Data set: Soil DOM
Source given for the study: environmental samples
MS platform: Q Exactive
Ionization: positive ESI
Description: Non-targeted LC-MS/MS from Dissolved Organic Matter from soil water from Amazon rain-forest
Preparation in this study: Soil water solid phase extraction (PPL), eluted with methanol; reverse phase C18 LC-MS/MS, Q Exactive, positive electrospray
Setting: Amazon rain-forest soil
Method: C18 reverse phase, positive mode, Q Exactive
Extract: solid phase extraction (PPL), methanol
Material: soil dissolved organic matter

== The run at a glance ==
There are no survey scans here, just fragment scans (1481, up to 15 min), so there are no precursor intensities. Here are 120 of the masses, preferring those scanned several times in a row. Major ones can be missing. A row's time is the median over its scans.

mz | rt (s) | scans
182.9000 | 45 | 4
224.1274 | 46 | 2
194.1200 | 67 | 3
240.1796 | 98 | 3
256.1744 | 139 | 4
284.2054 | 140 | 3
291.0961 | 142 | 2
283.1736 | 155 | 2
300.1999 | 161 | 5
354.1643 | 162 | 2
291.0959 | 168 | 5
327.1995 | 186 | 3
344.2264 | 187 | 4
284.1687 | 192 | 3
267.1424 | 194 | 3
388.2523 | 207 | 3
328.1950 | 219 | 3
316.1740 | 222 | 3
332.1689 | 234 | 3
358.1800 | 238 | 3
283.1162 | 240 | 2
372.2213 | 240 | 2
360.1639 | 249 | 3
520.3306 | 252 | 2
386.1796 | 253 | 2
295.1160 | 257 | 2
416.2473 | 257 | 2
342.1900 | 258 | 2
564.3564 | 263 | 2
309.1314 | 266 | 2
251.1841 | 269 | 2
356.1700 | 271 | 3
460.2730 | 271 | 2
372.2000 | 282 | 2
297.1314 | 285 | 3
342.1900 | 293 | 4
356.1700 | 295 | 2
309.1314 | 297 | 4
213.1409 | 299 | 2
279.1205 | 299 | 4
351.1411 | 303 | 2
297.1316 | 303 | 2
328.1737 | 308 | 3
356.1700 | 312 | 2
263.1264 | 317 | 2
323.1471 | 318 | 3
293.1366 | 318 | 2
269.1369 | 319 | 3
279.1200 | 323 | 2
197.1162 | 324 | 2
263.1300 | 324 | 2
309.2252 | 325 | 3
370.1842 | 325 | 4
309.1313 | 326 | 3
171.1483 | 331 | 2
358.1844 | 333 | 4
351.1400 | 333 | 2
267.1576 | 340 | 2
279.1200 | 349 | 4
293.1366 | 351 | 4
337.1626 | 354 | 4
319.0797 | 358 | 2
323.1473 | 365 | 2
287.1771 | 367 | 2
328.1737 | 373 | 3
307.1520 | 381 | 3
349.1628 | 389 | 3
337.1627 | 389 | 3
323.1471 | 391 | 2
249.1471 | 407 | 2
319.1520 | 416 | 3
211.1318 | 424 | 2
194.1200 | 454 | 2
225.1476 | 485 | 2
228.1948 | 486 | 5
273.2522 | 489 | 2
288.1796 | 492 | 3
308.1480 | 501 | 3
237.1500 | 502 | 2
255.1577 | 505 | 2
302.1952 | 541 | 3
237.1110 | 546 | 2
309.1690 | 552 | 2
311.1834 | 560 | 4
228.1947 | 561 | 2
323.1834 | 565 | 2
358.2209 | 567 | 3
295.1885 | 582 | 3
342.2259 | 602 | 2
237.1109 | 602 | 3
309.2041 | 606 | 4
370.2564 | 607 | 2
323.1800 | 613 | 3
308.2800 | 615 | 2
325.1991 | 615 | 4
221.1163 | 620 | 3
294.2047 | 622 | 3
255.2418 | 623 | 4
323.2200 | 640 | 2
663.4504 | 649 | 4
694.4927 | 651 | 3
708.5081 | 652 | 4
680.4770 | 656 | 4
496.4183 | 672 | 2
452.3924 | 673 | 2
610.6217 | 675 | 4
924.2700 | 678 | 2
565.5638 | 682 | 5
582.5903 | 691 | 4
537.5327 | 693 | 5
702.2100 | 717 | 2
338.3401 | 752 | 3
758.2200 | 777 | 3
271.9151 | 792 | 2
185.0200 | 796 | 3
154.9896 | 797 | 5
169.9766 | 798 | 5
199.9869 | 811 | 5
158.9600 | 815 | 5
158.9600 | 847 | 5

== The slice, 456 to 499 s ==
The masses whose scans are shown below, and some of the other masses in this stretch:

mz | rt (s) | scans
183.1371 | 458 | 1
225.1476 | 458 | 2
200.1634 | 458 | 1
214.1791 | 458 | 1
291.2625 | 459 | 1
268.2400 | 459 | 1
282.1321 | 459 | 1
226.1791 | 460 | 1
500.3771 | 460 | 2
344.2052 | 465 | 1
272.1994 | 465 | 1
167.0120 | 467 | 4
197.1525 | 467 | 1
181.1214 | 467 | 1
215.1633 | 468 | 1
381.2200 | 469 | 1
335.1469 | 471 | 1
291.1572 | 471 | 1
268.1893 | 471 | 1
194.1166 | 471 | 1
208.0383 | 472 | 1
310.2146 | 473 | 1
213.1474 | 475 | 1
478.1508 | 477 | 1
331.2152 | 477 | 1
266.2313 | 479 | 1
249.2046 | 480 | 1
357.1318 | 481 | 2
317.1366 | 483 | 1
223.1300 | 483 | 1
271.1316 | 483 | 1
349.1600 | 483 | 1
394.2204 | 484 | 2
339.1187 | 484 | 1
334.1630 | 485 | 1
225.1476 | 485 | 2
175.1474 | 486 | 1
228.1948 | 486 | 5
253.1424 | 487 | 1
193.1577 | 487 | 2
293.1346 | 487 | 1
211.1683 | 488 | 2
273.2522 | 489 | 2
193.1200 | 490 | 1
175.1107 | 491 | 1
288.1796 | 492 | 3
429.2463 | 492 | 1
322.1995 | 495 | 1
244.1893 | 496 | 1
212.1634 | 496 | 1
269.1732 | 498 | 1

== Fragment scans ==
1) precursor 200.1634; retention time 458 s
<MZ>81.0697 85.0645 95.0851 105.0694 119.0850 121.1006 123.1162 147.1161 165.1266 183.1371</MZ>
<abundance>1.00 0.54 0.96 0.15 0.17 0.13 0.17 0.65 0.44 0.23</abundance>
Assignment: The ion is C11H22NO2+.
Annotated peaks:
  m/z 81.0697 C6H9+
  m/z 85.0645 C5H9O+
  m/z 95.0851 C7H11+
  m/z 105.0694 C8H9+
  m/z 119.0850 C9H11+
  m/z 121.1006 C9H13+
  m/z 123.1162 C9H15+ (C2H7NO2 lost)
  m/z 147.1161 C11H15+ (2 H2O + NH3 lost)
  m/z 165.1266 C11H17O+ (H2O + NH3 lost)
  m/z 183.1371 C11H19O2+ (NH3 lost)

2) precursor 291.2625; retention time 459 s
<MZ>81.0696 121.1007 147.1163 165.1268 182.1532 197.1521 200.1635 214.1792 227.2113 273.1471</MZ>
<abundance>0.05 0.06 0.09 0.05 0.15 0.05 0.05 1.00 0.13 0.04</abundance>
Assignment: Low-mass fragments fit 81.0696 C6H9+. Tentative formulas, best first: C15H35N2O3+ 0.20. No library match.

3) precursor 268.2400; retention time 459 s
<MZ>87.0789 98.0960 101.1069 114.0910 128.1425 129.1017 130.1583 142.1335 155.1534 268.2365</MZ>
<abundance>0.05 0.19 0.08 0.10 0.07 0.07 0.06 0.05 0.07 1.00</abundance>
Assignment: Low-mass fragments fit 142.1335 C7H16N3+. Formula: undetermined. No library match.

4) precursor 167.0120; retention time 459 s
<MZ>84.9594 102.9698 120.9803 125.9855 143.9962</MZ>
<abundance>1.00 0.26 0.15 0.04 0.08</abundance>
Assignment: Likely inorganic or metal-containing ion.

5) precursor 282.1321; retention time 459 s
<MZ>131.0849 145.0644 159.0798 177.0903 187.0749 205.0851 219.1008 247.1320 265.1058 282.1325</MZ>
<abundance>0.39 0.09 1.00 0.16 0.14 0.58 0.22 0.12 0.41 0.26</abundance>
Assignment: Likely formula C14H16O5 ([M+NH4]+, ion C14H20NO5+).
Annotated peaks:
  m/z 131.0849 C10H11+
  m/z 145.0644 C10H9O+
  m/z 159.0798 C11H11O+
  m/z 177.0903 C11H13O2+
  m/z 187.0749 C12H11O2+
  m/z 205.0851 C12H13O3+ (C2H7NO2 lost)
  m/z 219.1008 C13H15O3+ (CH5NO2 lost)
  m/z 265.1058 C14H17O5+ (NH3 lost)
  m/z 282.1325 C14H20NO5+ (precursor)
Structure candidates for C14H16O5 [M+NH4]+, most likely first:
  CC12CC3OC(=O)CC3C3C=C(CCC1O2)C(=O)O3 (8%)
  CC1=C2C(=O)OCC2(C)C23CCCC2(CC(=O)O3)O1 (7%)
  C=C1CCC23OC(=O)CC12C(=O)OCC3(C)C(C)=O (4%)
  something else (81%)

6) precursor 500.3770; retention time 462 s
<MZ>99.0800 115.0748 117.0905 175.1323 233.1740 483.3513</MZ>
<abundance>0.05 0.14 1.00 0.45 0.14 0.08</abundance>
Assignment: [M+NH4]+ of C24H50O9, probably PPG (8), CC(O)COC(C)COC(C)COC(C)COC(C)COC(C)COC(C)COC(C)CO. Class: Organooxygen compounds.
Annotated peaks:
  m/z 99.0800 C6H11O+
  m/z 115.0748 C6H11O2+
  m/z 117.0905 C6H13O2+
  m/z 175.1323 C9H19O3+
  m/z 233.1740 C12H25O4+
  m/z 483.3513 C24H51O9+ (NH3 lost)
Structure candidates for C24H50O9 [M+NH4]+, most likely first:
  PPG (8), CC(O)COC(C)COC(C)COC(C)COC(C)COC(C)COC(C)COC(C)CO (77%)
  OCCCOCCCOCCCOCCCOCCCOCCCOCCCOCCCO (5%)
  CC(O)COC(C)COC(C)COC(C)COCC(C)OCC(C)OCC(C)OCC(C)O (4%)
  something else (14%)

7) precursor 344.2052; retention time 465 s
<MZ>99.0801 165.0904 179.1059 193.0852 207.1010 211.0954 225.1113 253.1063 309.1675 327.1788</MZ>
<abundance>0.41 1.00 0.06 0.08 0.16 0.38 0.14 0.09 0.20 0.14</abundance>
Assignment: Likely formula C17H26O6 ([M+NH4]+, ion C17H30NO6+).
Annotated peaks:
  m/z 99.0801 C6H11O+
  m/z 165.0904 C10H13O2+
  m/z 179.1059 C11H15O2+
  m/z 211.0954 C11H15O4+
  m/z 225.1113 C12H17O4+
  m/z 309.1675 C17H25O5+ (H2O + NH3 lost)
  m/z 327.1788 C17H27O6+ (NH3 lost)

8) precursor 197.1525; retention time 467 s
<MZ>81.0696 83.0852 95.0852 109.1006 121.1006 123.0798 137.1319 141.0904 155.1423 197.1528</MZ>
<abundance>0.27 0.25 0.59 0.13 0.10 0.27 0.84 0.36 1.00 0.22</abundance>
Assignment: The ion is C12H21O2+.
Annotated peaks:
  m/z 81.0696 C6H9+
  m/z 83.0852 C6H11+
  m/z 95.0852 C7H11+
  m/z 109.1006 C8H13+ (C4H8O2 lost)
  m/z 121.1006 C9H13+ (C3H8O2 lost)
  m/z 123.0798 C8H11O+ (C4H10O lost)
  m/z 137.1319 C10H17+ (C2H4O2 lost)
  m/z 141.0904 C8H13O2+ (C4H8 lost)
  m/z 155.1423 C10H19O+ (C2H2O lost)
  m/z 197.1528 C12H21O2+ (precursor)

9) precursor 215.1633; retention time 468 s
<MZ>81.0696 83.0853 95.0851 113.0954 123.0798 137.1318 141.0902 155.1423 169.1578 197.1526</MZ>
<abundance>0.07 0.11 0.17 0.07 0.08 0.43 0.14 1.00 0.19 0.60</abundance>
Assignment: Likely formula C12H22O3 ([M+H]+, ion C12H23O3+).
Annotated peaks:
  m/z 81.0696 C6H9+
  m/z 83.0853 C6H11+
  m/z 95.0851 C7H11+
  m/z 113.0954 C7H13O+
  m/z 137.1318 C10H17+ (C2H6O3 lost)
  m/z 141.0902 C8H13O2+ (C4H10O lost)
  m/z 155.1423 C10H19O+ (C2H4O2 lost)
  m/z 169.1578 C11H21O+ (CH2O2 lost)
  m/z 197.1526 C12H21O2+ (H2O lost)

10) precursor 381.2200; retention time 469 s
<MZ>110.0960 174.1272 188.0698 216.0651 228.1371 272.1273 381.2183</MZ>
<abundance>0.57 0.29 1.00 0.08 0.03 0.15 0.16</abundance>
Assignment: Low-mass fragments fit 174.1272 C12H16N+, 110.0960 C7H12N+. Formula: undetermined. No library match.

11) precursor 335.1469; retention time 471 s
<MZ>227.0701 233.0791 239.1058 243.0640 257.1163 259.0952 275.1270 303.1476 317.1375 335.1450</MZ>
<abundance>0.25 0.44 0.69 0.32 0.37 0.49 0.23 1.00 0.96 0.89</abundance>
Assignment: Mass differences fit H2O to 317.1375, C2H4O2 to 275.1270. Formula: undetermined. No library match.

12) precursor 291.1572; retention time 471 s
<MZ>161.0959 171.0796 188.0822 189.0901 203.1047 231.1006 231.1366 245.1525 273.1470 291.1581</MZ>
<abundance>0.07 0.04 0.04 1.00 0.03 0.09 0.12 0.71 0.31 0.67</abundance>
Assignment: The ion is C17H23O4+.
Annotated peaks:
  m/z 161.0959 C11H13O+
  m/z 171.0796 C12H11O+
  m/z 189.0901 C12H13O2+
  m/z 231.1006 C14H15O3+ (C3H8O lost)
  m/z 231.1366 C15H19O2+ (C2H4O2 lost)
  m/z 245.1525 C16H21O2+ (CH2O2 lost)
  m/z 273.1470 C17H21O3+ (H2O lost)
  m/z 291.1581 C17H23O4+ (precursor)
Structure candidates for C17H22O4 [M+H]+, most likely first:
  Chermesinone A, CCC(C)C(=O)CC1C2=COC(C)=CC2=CC(=O)C1(C)O (34%)
  something else (66%)

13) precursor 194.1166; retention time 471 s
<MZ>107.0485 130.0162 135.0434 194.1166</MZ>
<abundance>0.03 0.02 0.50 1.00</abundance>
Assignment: The ion is C11H16NO2+.
Annotated peaks:
  m/z 107.0485 C7H7O+ (C4H9NO lost)
  m/z 135.0434 C8H7O2+ (C3H9N lost)
  m/z 194.1166 C11H16NO2+ (precursor)

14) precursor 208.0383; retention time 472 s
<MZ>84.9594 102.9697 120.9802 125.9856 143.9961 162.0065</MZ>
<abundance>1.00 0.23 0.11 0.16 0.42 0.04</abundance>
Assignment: Reads as calcium adduct ion (CaC7H10N3O2+).

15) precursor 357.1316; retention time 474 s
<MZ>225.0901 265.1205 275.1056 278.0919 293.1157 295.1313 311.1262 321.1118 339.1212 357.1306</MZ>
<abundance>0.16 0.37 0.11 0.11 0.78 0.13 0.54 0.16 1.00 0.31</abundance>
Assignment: The ion is C20H21O6+.
Annotated peaks:
  m/z 225.0901 C15H13O2+
  m/z 265.1205 C18H17O2+ (C2H4O4 lost)
  m/z 275.1056 C19H15O2+
  m/z 278.0919 C18H14O3+•
  m/z 293.1157 C19H17O3+ (CH2O2 + H2O lost)
  m/z 295.1313 C19H19O3+ (CH2O3 lost)
  m/z 311.1262 C19H19O4+ (CH2O2 lost)
  m/z 321.1118 C20H17O4+ (2 H2O lost)
  m/z 339.1212 C20H19O5+ (H2O lost)
  m/z 357.1306 C20H21O6+ (precursor)

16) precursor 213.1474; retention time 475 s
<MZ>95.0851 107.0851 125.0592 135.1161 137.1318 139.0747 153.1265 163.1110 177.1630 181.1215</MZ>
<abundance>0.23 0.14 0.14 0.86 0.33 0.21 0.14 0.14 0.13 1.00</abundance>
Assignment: Likely formula C12H20O3 ([M+H]+, ion C12H21O3+).
Annotated peaks:
  m/z 95.0851 C7H11+
  m/z 107.0851 C8H11+
  m/z 125.0592 C7H9O2+ (C5H12O lost)
  m/z 135.1161 C10H15+ (C2H6O3 lost)
  m/z 137.1318 C10H17+ (C2H4O3 lost)
  m/z 139.0747 C8H11O2+ (C4H10O lost)
  m/z 153.1265 C10H17O+ (C2H4O2 lost)
  m/z 163.1110 C11H15O+
  m/z 181.1215 C11H17O2+ (CH4O lost)

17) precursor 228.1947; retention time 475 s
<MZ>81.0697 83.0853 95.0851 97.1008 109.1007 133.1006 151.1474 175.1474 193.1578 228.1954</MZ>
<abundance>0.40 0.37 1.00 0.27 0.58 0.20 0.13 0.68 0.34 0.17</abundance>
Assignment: The ion is C13H26NO2+.
Annotated peaks:
  m/z 81.0697 C6H9+
  m/z 83.0853 C6H11+
  m/z 95.0851 C7H11+
  m/z 97.1008 C7H13+
  m/z 109.1007 C8H13+
  m/z 133.1006 C10H13+
  m/z 151.1474 C11H19+ (C2H7NO2 lost)
  m/z 175.1474 C13H19+ (2 H2O + NH3 lost)
  m/z 193.1578 C13H21O+ (H2O + NH3 lost)
  m/z 228.1954 C13H26NO2+ (precursor)

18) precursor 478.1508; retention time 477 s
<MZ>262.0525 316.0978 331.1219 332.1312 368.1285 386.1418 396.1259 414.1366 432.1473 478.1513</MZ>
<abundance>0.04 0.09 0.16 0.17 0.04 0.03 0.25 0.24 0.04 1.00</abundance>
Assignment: Mass differences fit C6H10O5 to 316.0978. Tentative formulas, best first: C23H28NO8S+ 0.59; C17H29NNaO13+ 0.39. The first would be C23H27NO8S as [M+H]+. If C23H28NO8S+: fragment formulas: 432.1473 C22H26NO6S+, 414.1366 C22H24NO5S+, 396.1259 C22H22NO4S+, 386.1418 C21H24NO4S+, 368.1285 C21H22NO3S+, 332.1312 C18H22NO3S+, 316.0978 C17H18NO3S+, 262.0525 C13H12NO3S+. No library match.

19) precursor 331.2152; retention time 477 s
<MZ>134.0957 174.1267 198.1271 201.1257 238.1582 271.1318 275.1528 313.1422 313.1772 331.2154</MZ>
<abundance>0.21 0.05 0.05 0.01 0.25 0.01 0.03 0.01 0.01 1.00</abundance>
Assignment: Likely formula C23H26N2 ([M+H]+, ion C23H27N2+).
Annotated peaks:
  m/z 134.0957 C9H12N+
  m/z 174.1267 C12H16N+
  m/z 198.1271 C14H16N+
  m/z 238.1582 C17H20N+ (C6H7N lost)
  m/z 275.1528 C19H19N2+ (C4H8 lost)
  m/z 331.2154 C23H27N2+ (precursor)

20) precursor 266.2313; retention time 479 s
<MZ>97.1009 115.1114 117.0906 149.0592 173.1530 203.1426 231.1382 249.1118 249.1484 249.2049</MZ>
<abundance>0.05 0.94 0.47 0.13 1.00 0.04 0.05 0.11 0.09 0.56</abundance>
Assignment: [M+NH4]+ of C13H28O4; best candidate, uncertain: Tri(propylene glycol) butyl ether, CCCCOCC(C)OCC(C)OCC(C)O. Class: Organooxygen compounds.
Annotated peaks:
  m/z 97.1009 C7H13+
  m/z 115.1114 C7H15O+
  m/z 117.0906 C6H13O2+
  m/z 173.1530 C10H21O2+
  m/z 249.2049 C13H29O4+ (NH3 lost)
Structure candidates for C13H28O4 [M+NH4]+, most likely first:
  Tri(propylene glycol) butyl ether, CCCCOCC(C)OCC(C)OCC(C)O (70%)
  3-[3-(3-butoxypropoxy)propoxy]propan-1-ol, CCCCOCCCOCCCOCCCO (8%)
  something else (22%)

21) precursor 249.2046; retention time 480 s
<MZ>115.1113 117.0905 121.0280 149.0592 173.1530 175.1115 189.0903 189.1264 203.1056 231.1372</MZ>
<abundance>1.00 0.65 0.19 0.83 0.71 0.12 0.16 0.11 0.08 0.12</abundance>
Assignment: Appears at about the same time as scan 20, and together they fit one molecule, C13H28O4, as [M+NH4]+ there and [M+H]+ here. So this ion is probably C13H29O4+.
Annotated peaks:
  m/z 115.1113 C7H15O+
  m/z 117.0905 C6H13O2+
  m/z 173.1530 C10H21O2+ (C3H8O2 lost)

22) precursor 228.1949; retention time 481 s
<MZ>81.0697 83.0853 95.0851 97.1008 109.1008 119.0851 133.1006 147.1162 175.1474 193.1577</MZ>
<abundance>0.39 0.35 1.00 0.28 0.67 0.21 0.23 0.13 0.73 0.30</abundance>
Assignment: The ion is C13H26NO2+. Class: Fatty Acyls.
Annotated peaks:
  m/z 81.0697 C6H9+
  m/z 83.0853 C6H11+
  m/z 95.0851 C7H11+
  m/z 97.1008 C7H13+
  m/z 109.1008 C8H13+
  m/z 119.0851 C9H11+
  m/z 133.1006 C10H13+
  m/z 147.1162 C11H15+
  m/z 175.1474 C13H19+ (2 H2O + NH3 lost)
  m/z 193.1577 C13H21O+ (H2O + NH3 lost)

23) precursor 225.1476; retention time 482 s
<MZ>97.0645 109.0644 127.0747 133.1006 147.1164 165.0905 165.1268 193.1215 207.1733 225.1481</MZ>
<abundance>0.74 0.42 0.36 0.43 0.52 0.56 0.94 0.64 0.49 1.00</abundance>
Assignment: Likely formula C13H20O3 ([M+H]+, ion C13H21O3+).
Annotated peaks:
  m/z 97.0645 C6H9O+
  m/z 109.0644 C7H9O+
  m/z 127.0747 C7H11O2+ (C6H10O lost)
  m/z 133.1006 C10H13+ (C3H8O3 lost)
  m/z 147.1164 C11H15+ (C2H6O3 lost)
  m/z 165.0905 C10H13O2+ (C3H8O lost)
  m/z 165.1268 C11H17O+ (C2H4O2 lost)
  m/z 193.1215 C12H17O2+ (CH4O lost)
  m/z 225.1481 C13H21O3+ (precursor)

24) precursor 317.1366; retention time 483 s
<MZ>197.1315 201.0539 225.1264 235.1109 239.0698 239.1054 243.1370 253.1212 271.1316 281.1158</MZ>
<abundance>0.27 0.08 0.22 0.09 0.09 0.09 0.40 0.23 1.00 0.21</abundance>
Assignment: The ion is C18H21O5+.
Annotated peaks:
  m/z 197.1315 C15H17+
  m/z 201.0539 C12H9O3+
  m/z 225.1264 C16H17O+ (C2H4O4 lost)
  m/z 235.1109 C17H15O+
  m/z 239.0698 C15H11O3+
  m/z 239.1054 C16H15O2+ (C2H6O3 lost)
  m/z 243.1370 C16H19O2+ (C2H2O3 lost)
  m/z 253.1212 C17H17O2+ (CH2O2 + H2O lost)
  m/z 271.1316 C17H19O3+ (CH2O2 lost)
  m/z 281.1158 C18H17O3+ (2 H2O lost)

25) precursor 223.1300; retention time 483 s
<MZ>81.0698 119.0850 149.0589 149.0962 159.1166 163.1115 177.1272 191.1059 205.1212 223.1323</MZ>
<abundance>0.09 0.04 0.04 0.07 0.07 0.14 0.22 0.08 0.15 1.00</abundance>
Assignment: The ion is C13H19O3+.
Annotated peaks:
  m/z 81.0698 C6H9+
  m/z 119.0850 C9H11+
  m/z 149.0589 C9H9O2+ (C4H10O lost)
  m/z 149.0962 C10H13O+ (C3H6O2 lost)
  m/z 159.1166 C12H15+ (CH2O2 + H2O lost)
  m/z 163.1115 C11H15O+ (C2H4O2 lost)
  m/z 177.1272 C12H17O+ (CH2O2 lost)
  m/z 191.1059 C12H15O2+ (CH4O lost)
  m/z 205.1212 C13H17O2+ (H2O lost)
  m/z 223.1323 C13H19O3+ (precursor)

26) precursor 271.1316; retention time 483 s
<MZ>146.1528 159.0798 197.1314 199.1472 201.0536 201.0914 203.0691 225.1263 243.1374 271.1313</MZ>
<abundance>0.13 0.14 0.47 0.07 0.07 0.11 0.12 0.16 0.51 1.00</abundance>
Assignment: The ion is C17H19O3+.
Annotated peaks:
  m/z 159.0798 C11H11O+
  m/z 197.1314 C15H17+ (C2H2O3 lost)
  m/z 199.1472 C15H19+ (C2O3 lost)
  m/z 201.0536 C12H9O3+ (C5H10 lost)
  m/z 203.0691 C12H11O3+ (C5H8 lost)
  m/z 225.1263 C16H17O+ (CH2O2 lost)
  m/z 243.1374 C16H19O2+ (CO lost)
  m/z 271.1313 C17H19O3+ (precursor)

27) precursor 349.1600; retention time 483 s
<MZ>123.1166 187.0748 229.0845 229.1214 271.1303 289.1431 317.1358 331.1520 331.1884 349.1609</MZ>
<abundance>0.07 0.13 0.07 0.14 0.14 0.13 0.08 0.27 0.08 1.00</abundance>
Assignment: Ion formula probably C17H26NaO6+.
Annotated peaks:
  m/z 123.1166 C9H15+
  m/z 187.0748 C12H11O2+
  m/z 229.0845 C14H13O3+
  m/z 229.1214 C15H17O2+
  m/z 271.1303 C15H20NaO3+ (C2H6O3 lost)
  m/z 289.1431 C17H21O4+
  m/z 317.1358 C16H22NaO5+ (CH4O lost)
  m/z 349.1609 C17H26NaO6+ (precursor)

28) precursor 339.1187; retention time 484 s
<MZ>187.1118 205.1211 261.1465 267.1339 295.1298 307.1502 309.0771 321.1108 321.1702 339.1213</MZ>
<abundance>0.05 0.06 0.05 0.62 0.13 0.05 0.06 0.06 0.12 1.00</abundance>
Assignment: Mass differences fit CO2 to 295.1298. Tentative formulas, best first: C18H20NaO5+ 0.15. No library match.

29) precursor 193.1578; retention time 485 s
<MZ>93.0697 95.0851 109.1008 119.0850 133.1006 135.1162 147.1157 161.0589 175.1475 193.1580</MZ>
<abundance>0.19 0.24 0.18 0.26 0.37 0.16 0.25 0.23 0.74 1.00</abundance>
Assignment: The ion is C13H21O+. Possibly formed in the source.
Annotated peaks:
  m/z 93.0697 C7H9+
  m/z 95.0851 C7H11+ (C6H10O lost)
  m/z 109.1008 C8H13+ (C5H8O lost)
  m/z 119.0850 C9H11+ (C4H10O lost)
  m/z 133.1006 C10H13+ (C3H8O lost)
  m/z 135.1162 C10H15+ (C3H6O lost)
  m/z 147.1157 C11H15+ (C2H6O lost)
  m/z 175.1475 C13H19+ (H2O lost)
  m/z 193.1580 C13H21O+ (precursor)

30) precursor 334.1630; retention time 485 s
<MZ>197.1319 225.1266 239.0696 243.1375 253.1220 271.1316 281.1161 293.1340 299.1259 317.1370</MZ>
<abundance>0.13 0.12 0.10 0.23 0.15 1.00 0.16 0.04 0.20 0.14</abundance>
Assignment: Likely formula C18H20O5 ([M+NH4]+, ion C18H24NO5+).
Annotated peaks:
  m/z 197.1319 C15H17+
  m/z 225.1266 C16H17O+
  m/z 239.0696 C15H11O3+
  m/z 243.1375 C16H19O2+ (C2H5NO3 lost)
  m/z 253.1220 C17H17O2+
  m/z 271.1316 C17H19O3+ (CH5NO2 lost)
  m/z 281.1161 C18H17O3+ (2 H2O + NH3 lost)
  m/z 299.1259 C18H19O4+ (H2O + NH3 lost)
  m/z 317.1370 C18H21O5+ (NH3 lost)
Structure candidates for C18H20O5 [M+NH4]+, most likely first:
  Lentinellic acid, CC1(C)CC2C3OC(=O)C(C(=O)O)=CC3=C3C(=O)CC3(C)C2C1 (42%)
  C=CC1OC(=O)C=C2C3(C)CCCC4(C)C(=O)OC(C43)C3OC213 (8%)
  5beta-Hydroxy-cis-dehydrocrotonin, CC1CCC2(O)C=CC(=O)CC2C12CC(c1ccoc1)OC2=O (3%)
  something else (47%)

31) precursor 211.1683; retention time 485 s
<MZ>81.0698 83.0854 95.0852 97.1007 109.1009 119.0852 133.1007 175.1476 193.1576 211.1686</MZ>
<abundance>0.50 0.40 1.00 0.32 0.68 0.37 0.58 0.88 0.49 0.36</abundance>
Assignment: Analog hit: 3-hydroxylauric acid | CCCCCCCCCC(O)CC(=O)O | [M+H-H2O]+ | delta +12.0000 | +C. That gives C13H23O2+. The link is tentative.
Annotated peaks:
  m/z 81.0698 C6H9+
  m/z 83.0854 C6H11+
  m/z 95.0852 C7H11+
  m/z 97.1007 C7H13+
  m/z 109.1009 C8H13+
  m/z 133.1007 C10H13+
  m/z 175.1476 C13H19+ (2 H2O lost)
  m/z 193.1576 C13H21O+ (H2O lost)
  m/z 211.1686 C13H23O2+ (precursor)

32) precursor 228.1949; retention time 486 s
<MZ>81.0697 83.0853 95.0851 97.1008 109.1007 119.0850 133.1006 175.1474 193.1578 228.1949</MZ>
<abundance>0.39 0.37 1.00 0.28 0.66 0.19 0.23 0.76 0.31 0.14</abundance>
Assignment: The ion is C13H26NO2+.
Annotated peaks:
  m/z 81.0697 C6H9+
  m/z 83.0853 C6H11+
  m/z 95.0851 C7H11+
  m/z 97.1008 C7H13+
  m/z 109.1007 C8H13+
  m/z 119.0850 C9H11+
  m/z 133.1006 C10H13+
  m/z 175.1474 C13H19+ (2 H2O + NH3 lost)
  m/z 193.1578 C13H21O+ (H2O + NH3 lost)
  m/z 228.1949 C13H26NO2+ (precursor)

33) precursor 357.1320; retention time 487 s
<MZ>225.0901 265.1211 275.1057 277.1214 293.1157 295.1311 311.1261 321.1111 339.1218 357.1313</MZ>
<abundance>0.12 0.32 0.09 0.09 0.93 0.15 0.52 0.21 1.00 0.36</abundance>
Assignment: The ion is C20H21O6+.
Annotated peaks:
  m/z 225.0901 C15H13O2+
  m/z 265.1211 C18H17O2+ (C2H4O4 lost)
  m/z 275.1057 C19H15O2+
  m/z 277.1214 C19H17O2+ (CH4O4 lost)
  m/z 293.1157 C19H17O3+ (CH2O2 + H2O lost)
  m/z 295.1311 C19H19O3+ (CH2O3 lost)
  m/z 311.1261 C19H19O4+ (CH2O2 lost)
  m/z 321.1111 C20H17O4+ (2 H2O lost)
  m/z 339.1218 C20H19O5+ (H2O lost)
  m/z 357.1313 C20H21O6+ (precursor)

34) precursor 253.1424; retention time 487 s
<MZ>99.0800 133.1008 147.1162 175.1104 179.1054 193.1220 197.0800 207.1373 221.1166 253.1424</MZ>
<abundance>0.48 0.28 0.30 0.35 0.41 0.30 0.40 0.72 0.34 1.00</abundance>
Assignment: The ion is C14H21O4+.
Annotated peaks:
  m/z 99.0800 C6H11O+
  m/z 133.1008 C10H13+
  m/z 147.1162 C11H15+
  m/z 175.1104 C12H15O+ (C2H6O3 lost)
  m/z 179.1054 C11H15O2+ (C3H6O2 lost)
  m/z 193.1220 C12H17O2+ (C2H4O2 lost)
  m/z 197.0800 C10H13O4+ (C4H8 lost)
  m/z 207.1373 C13H19O2+ (CH2O2 lost)
  m/z 221.1166 C13H17O3+ (CH4O lost)
  m/z 253.1424 C14H21O4+ (precursor)

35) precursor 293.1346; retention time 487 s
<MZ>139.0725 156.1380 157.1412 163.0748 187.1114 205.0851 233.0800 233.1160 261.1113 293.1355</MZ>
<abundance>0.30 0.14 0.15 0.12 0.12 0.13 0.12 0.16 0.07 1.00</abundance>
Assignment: Ion formula probably C14H22NaO5+.
Annotated peaks:
  m/z 139.0725 C6H12NaO2+
  m/z 163.0748 C10H11O2+
  m/z 187.1114 C13H15O+
  m/z 205.0851 C12H13O3+
  m/z 233.1160 C14H17O3+
  m/z 293.1355 C14H22NaO5+ (precursor)

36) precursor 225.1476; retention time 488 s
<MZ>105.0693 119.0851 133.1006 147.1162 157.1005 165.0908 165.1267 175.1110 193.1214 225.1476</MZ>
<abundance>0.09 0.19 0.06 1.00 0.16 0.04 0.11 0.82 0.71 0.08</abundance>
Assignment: The ion is C13H21O3+.
Annotated peaks:
  m/z 105.0693 C8H9+
  m/z 119.0851 C9H11+
  m/z 133.1006 C10H13+ (C3H8O3 lost)
  m/z 147.1162 C11H15+ (C2H6O3 lost)
  m/z 157.1005 C12H13+
  m/z 165.1267 C11H17O+ (C2H4O2 lost)
  m/z 175.1110 C12H15O+
  m/z 193.1214 C12H17O2+ (CH4O lost)
  m/z 225.1476 C13H21O3+ (precursor)

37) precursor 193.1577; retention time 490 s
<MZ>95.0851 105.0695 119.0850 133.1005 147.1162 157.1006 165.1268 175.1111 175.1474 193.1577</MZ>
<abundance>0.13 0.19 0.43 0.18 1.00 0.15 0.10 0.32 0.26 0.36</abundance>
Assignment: The ion is C13H21O+. Possibly formed in the source.
Annotated peaks:
  m/z 95.0851 C7H11+ (C6H10O lost)
  m/z 105.0695 C8H9+ (C5H12O lost)
  m/z 119.0850 C9H11+ (C4H10O lost)
  m/z 133.1005 C10H13+ (C3H8O lost)
  m/z 147.1162 C11H15+ (C2H6O lost)
  m/z 165.1268 C11H17O+ (C2H4 lost)
  m/z 175.1474 C13H19+ (H2O lost)
  m/z 193.1577 C13H21O+ (precursor)

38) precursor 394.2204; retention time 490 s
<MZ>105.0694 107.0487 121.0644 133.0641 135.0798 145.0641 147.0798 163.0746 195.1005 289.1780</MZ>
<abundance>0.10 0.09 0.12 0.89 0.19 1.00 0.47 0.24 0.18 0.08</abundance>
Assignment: Likely formula C21H28O6 ([M+NH4]+, ion C21H32NO6+).
Annotated peaks:
  m/z 105.0694 C8H9+
  m/z 107.0487 C7H7O+
  m/z 121.0644 C8H9O+
  m/z 133.0641 C9H9O+
  m/z 135.0798 C9H11O+
  m/z 145.0641 C10H9O+
  m/z 147.0798 C10H11O+
  m/z 163.0746 C10H11O2+
  m/z 195.1005 C11H15O3+
  m/z 289.1780 C18H25O3+

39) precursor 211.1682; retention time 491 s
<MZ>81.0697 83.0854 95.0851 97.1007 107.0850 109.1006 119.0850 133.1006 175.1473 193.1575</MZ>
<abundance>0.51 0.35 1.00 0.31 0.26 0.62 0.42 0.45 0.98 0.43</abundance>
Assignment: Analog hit: 3-hydroxylauric acid | CCCCCCCCCC(O)CC(=O)O | [M+H-H2O]+ | delta +12.0000 | +C. That gives C13H23O2+. The formula is firmer than the structure.
Annotated peaks:
  m/z 81.0697 C6H9+
  m/z 83.0854 C6H11+
  m/z 95.0851 C7H11+
  m/z 97.1007 C7H13+
  m/z 107.0850 C8H11+
  m/z 109.1006 C8H13+
  m/z 133.1006 C10H13+
  m/z 175.1473 C13H19+ (2 H2O lost)
  m/z 193.1575 C13H21O+ (H2O lost)

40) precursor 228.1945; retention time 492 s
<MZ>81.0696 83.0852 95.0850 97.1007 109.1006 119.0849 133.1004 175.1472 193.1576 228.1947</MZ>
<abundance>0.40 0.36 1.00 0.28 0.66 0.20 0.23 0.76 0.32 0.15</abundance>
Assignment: The ion is C13H26NO2+.
Annotated peaks:
  m/z 81.0696 C6H9+
  m/z 83.0852 C6H11+
  m/z 95.0850 C7H11+
  m/z 97.1007 C7H13+
  m/z 109.1006 C8H13+
  m/z 119.0849 C9H11+
  m/z 133.1004 C10H13+
  m/z 175.1472 C13H19+ (2 H2O + NH3 lost)
  m/z 193.1576 C13H21O+ (H2O + NH3 lost)
  m/z 228.1947 C13H26NO2+ (precursor)

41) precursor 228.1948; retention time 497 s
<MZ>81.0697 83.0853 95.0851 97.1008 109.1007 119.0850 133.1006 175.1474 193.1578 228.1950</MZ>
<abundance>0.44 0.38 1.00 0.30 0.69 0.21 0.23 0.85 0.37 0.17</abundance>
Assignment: The ion is C13H26NO2+. Class: Fatty Acyls.
Annotated peaks:
  m/z 81.0697 C6H9+
  m/z 83.0853 C6H11+
  m/z 95.0851 C7H11+
  m/z 97.1008 C7H13+
  m/z 109.1007 C8H13+
  m/z 119.0850 C9H11+
  m/z 133.1006 C10H13+
  m/z 175.1474 C13H19+ (2 H2O + NH3 lost)
  m/z 193.1578 C13H21O+ (H2O + NH3 lost)
  m/z 228.1950 C13H26NO2+ (precursor)

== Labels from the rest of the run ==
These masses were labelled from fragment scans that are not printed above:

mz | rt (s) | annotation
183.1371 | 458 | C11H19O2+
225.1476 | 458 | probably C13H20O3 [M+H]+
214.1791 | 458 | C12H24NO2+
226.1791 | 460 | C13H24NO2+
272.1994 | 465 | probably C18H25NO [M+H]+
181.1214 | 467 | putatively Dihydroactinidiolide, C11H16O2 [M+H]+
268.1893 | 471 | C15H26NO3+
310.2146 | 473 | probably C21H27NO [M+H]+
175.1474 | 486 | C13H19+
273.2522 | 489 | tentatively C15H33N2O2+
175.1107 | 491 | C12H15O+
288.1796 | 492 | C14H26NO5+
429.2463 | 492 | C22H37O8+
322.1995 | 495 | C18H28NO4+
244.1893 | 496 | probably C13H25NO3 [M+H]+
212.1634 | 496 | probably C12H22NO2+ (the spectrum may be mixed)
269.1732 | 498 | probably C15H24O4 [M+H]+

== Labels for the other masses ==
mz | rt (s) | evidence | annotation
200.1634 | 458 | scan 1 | C11H22NO2+
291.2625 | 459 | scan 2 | no label
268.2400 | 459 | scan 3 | no label
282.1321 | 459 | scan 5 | probably C14H16O5 [M+NH4]+
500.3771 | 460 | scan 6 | likely PPG (8), C24H50O9 [M+NH4]+, usually a lab contaminant
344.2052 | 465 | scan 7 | probably C17H26O6 [M+NH4]+
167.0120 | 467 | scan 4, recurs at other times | probably an inorganic or metal-containing ion (perhaps background, or a peak's tail)
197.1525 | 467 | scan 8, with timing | probably [M+H-H2O]+ of the molecule that gives 215.1633 (C12H22O3)
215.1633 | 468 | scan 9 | probably C12H22O3 [M+H]+
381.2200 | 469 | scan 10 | no label
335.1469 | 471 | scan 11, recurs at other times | no label (perhaps background, or a peak's tail)
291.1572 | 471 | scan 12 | C17H23O4+
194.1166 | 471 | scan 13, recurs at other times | C11H16NO2+ (perhaps background, or a peak's tail)
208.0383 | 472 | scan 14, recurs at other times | probably a calcium adduct ion (perhaps background, or a peak's tail)
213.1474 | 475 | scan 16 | probably C12H20O3 [M+H]+
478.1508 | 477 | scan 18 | no label
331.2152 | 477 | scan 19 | probably C23H26N2 [M+H]+
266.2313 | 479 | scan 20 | tentatively Tri(propylene glycol) butyl ether, C13H28O4 [M+NH4]+, usually a lab contaminant
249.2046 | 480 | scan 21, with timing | probably [M+H]+ of the molecule that gives 266.2313 (tentatively Tri(propylene glycol) butyl ether), usually a lab contaminant
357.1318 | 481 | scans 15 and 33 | C20H21O6+
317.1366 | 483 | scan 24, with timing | probably [M+H]+ of the molecule that gives 334.1630 (C18H20O5)
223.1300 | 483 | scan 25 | C13H19O3+
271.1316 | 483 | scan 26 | C17H19O3+
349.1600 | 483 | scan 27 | tentatively C17H26NaO6+
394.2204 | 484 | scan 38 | probably C21H28O6 [M+NH4]+
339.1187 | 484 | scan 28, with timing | probably [M+Na]+ of the molecule that gives 334.1630 (C18H20O5)
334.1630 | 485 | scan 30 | probably C18H20O5 [M+NH4]+
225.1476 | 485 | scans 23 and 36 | probably C13H20O3 [M+H]+
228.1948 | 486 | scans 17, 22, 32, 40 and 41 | C13H26NO2+
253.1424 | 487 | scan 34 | C14H21O4+
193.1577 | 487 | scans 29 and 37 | C13H21O+
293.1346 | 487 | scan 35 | tentatively C14H22NaO5+
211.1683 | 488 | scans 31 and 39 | C13H23O2+
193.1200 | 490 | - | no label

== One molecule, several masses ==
- At 468 s, 2 masses probably come from one molecule, C12H22O3: 215.1633 [M+H]+ and 197.1525 [M+H-H2O]+.
- At 479 s, 2 masses probably come from one molecule, tentatively Tri(propylene glycol) butyl ether (C13H28O4), usually a lab contaminant: 266.2313 [M+NH4]+ and 249.2046 [M+H]+.
- At 485 s, 3 masses probably come from one molecule, C18H20O5: 334.1630 [M+NH4]+, 317.1366 [M+H]+ and 339.1187 [M+Na]+.